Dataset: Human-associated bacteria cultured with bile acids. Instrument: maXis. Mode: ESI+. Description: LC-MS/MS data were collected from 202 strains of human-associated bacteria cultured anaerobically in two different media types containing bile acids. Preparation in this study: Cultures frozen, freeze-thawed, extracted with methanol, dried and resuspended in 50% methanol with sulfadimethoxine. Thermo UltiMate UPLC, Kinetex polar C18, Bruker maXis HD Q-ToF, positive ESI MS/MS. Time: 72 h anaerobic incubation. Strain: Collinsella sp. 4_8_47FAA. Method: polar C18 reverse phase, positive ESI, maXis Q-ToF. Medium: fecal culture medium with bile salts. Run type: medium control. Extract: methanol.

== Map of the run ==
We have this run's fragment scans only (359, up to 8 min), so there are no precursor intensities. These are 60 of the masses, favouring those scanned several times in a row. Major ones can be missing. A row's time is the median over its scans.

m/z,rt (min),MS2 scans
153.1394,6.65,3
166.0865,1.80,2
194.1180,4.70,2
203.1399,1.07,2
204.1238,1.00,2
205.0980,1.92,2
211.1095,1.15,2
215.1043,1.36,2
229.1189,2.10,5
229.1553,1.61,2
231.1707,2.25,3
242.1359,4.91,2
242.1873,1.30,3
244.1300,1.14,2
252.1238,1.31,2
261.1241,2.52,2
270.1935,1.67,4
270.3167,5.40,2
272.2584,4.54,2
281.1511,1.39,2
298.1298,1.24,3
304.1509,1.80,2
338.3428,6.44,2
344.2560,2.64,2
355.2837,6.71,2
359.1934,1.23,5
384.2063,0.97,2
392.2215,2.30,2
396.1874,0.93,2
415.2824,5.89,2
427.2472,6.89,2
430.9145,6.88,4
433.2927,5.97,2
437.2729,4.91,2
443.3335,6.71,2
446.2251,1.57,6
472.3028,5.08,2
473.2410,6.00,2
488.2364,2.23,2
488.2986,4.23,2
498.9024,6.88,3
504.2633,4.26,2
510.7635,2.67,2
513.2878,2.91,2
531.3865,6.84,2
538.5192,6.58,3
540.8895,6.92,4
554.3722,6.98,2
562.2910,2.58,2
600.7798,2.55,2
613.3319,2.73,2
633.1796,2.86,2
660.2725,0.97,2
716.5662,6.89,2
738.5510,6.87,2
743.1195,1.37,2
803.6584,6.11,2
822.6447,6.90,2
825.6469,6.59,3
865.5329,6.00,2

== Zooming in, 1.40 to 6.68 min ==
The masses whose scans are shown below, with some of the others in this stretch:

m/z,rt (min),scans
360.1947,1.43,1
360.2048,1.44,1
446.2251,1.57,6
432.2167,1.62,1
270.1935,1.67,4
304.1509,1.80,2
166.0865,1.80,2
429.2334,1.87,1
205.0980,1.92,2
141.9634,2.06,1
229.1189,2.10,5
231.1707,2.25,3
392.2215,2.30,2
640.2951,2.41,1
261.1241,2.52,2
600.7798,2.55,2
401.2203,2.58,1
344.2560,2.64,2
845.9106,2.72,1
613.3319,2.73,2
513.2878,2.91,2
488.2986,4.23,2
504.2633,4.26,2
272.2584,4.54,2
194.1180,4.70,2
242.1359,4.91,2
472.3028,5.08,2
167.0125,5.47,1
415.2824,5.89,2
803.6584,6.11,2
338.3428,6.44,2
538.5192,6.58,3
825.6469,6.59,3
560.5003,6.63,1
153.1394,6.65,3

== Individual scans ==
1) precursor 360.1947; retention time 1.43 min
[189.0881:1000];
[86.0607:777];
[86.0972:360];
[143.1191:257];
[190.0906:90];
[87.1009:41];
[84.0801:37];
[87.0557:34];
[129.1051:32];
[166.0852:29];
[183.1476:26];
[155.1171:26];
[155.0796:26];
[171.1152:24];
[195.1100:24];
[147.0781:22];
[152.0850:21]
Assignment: By mass alone: 86.0972 C5H12N+, 86.0607 C4H8NO+. Ranked ion formulas (unconfirmed): C16H30N3O4S+, score 0.09.

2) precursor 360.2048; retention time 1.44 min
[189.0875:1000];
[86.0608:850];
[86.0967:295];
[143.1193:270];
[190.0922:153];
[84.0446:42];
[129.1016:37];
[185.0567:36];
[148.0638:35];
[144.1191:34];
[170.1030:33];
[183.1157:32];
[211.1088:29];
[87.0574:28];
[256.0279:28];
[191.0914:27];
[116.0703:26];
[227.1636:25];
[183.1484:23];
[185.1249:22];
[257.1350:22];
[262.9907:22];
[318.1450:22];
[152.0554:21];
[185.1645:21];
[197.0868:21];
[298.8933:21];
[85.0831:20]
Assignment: By mass alone: 86.0967 C5H12N+, 86.0608 C4H8NO+. Ranked ion formulas (unconfirmed): C16H31N3O4P+, score 0.17.

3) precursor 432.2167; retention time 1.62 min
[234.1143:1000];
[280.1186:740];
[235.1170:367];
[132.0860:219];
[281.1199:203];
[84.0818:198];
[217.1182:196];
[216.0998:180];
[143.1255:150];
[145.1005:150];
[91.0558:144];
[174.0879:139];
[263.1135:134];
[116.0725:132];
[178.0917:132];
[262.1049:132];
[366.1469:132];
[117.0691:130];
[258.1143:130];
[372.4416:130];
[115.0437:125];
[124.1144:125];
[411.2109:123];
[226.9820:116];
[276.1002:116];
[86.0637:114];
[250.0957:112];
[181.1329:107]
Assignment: By mass alone: 145.1005 C11H13+, 117.0691 C9H9+.

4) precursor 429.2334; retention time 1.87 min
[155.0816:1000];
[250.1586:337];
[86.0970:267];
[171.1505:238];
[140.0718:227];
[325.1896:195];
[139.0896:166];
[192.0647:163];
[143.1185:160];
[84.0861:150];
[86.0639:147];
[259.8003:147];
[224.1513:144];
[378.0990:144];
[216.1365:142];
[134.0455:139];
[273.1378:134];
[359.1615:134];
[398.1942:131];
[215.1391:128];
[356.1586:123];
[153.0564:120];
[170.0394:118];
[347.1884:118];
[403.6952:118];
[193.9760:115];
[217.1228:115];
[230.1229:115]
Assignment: By mass alone: 143.1185 C7H15N2O+, 86.0970 C5H12N+.

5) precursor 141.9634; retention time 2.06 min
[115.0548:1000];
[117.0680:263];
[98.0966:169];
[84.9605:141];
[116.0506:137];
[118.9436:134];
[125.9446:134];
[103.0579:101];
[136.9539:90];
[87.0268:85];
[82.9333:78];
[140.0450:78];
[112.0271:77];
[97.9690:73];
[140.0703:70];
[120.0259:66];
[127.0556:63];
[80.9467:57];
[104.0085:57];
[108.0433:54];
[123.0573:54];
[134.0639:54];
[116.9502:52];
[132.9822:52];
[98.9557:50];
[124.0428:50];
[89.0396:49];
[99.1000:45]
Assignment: No annotation.

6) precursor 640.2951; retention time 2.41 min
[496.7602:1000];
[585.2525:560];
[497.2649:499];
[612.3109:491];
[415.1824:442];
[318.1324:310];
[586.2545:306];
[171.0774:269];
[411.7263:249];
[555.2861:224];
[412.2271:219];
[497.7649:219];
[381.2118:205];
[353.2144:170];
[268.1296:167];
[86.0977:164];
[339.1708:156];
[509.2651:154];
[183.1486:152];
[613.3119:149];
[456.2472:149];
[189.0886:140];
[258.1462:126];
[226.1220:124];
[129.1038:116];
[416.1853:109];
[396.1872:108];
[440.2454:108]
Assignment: No annotation.

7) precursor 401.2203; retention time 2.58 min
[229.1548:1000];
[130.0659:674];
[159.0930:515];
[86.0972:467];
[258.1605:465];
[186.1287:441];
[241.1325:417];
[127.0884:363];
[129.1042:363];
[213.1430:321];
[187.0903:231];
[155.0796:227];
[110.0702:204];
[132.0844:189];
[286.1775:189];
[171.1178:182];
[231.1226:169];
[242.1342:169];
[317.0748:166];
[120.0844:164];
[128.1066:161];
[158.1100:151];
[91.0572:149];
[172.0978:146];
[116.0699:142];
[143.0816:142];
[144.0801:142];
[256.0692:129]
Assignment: [M+H]+ of C21H28N4O4; a weak lead is CC(C)C(NC(=O)C(N)Cc1c[nH]c2ccccc12)C(=O)N1CCCC1C(=O)O or something close to it. Estimated probability 0.51. Likely class: Carboxylic acids and derivatives. This scan alone may not settle the call.
Ranked candidates for C21H28N4O4 [M+H]+:
CC(C)C(NC(=O)C(N)Cc1c[nH]c2ccccc12)C(=O)N1CCCC1C(=O)O (0.35)
something else (0.65)
Fragment ions:
m/z 86.0972 C5H12N+
m/z 116.0699 C5H10NO2+
m/z 128.1066 C7H14NO+
m/z 130.0659 C9H8N+
m/z 143.0816 C6H11N2O2+
m/z 144.0801 C10H10N+
m/z 172.0978 C8H14NO3+
m/z 186.1287 C13H16N+
m/z 229.1548 C11H21N2O3+
m/z 231.1226 C12H15N4O+
m/z 241.1325 C15H17N2O+
m/z 258.1605 C15H20N3O+
m/z 286.1775 C13H24N3O4+

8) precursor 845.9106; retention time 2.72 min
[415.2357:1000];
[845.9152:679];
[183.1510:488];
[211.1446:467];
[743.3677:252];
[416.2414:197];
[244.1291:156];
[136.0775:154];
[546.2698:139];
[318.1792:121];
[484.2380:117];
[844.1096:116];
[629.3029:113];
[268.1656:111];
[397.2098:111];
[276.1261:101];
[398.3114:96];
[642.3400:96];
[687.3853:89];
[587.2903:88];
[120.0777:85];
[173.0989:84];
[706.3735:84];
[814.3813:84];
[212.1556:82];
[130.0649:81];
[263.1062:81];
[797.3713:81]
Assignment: By mass alone: 130.0649 C9H8N+.

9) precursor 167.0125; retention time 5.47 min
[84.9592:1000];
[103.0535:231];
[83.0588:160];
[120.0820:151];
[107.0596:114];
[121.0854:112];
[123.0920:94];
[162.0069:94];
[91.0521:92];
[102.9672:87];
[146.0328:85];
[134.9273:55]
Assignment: Likely inorganic or metal-containing ion. Estimated probability 0.80.

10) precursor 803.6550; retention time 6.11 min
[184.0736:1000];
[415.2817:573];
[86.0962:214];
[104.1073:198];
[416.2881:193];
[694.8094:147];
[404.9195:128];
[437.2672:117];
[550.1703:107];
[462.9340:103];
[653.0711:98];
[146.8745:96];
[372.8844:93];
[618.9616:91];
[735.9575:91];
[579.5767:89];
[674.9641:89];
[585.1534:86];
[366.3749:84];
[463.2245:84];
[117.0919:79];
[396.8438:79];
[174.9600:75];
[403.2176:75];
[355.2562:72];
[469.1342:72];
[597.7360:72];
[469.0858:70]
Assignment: By mass alone: 117.0919 C6H13O2+, 104.1073 C5H14NO+, 86.0962 C5H12N+.

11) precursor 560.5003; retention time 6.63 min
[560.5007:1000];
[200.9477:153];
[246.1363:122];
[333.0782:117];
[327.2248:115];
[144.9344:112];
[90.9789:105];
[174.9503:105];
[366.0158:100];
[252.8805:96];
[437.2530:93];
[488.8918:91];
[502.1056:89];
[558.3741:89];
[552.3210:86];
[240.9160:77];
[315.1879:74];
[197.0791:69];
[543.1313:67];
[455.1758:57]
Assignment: The ion is C34H67NNaO3+. Another ion of the same compound would help confirm this.

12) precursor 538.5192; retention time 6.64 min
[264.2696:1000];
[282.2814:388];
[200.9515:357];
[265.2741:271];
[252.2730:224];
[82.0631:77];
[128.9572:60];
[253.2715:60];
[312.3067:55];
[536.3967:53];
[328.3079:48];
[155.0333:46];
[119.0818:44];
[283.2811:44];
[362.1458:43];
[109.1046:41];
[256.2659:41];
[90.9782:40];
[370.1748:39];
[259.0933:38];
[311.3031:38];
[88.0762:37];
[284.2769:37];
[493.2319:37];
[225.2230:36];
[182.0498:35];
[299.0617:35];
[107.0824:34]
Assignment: Fragments are those of a ceramide. Mass fits Cer 18:1;O2/16:0, C34H67NO3, as [M+H]+.
Fragment ions:
m/z 264.2696 C18H34N+

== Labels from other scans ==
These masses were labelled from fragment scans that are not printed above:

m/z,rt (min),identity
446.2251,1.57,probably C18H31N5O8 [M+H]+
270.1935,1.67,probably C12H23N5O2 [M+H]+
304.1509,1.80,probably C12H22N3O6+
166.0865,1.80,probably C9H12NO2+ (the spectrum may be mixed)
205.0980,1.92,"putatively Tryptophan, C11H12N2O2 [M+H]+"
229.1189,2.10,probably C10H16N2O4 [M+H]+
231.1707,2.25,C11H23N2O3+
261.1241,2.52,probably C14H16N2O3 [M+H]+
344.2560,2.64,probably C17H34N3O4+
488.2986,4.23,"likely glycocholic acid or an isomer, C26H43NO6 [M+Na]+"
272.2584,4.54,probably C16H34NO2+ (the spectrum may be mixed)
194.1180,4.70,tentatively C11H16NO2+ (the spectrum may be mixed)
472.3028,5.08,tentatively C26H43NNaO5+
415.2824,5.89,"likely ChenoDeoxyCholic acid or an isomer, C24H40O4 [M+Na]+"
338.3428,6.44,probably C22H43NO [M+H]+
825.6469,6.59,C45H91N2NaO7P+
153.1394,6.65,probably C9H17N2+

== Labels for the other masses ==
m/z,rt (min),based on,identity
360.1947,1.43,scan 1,unlabelled
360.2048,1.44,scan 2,unlabelled
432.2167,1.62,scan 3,unlabelled
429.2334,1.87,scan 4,unlabelled
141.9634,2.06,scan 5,unlabelled
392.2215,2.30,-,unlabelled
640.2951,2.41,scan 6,unlabelled
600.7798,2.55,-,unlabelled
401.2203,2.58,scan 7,"tentatively CC(C)C(NC(=O)C(N)Cc1c[nH]c2ccccc12)C(=O)N1CCCC1C(=O)O or an isomer, C21H28N4O4 [M+H]+"
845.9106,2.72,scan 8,unlabelled
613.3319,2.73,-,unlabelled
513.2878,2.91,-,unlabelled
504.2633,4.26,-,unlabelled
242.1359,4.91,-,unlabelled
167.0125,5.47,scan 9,probably an inorganic or metal-containing ion
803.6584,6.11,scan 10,unlabelled
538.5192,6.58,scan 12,"Cer 18:1;O2/16:0, C34H67NO3 [M+H]+"
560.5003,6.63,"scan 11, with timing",probably [M+Na]+ of the molecule that gives 538.5192 (Cer 18:1;O2/16:0)

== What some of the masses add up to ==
- At 6.58 min, 2 masses probably come from one molecule, Cer 18:1;O2/16:0 (C34H67NO3): 538.5192 [M+H]+ and 560.5003 [M+Na]+.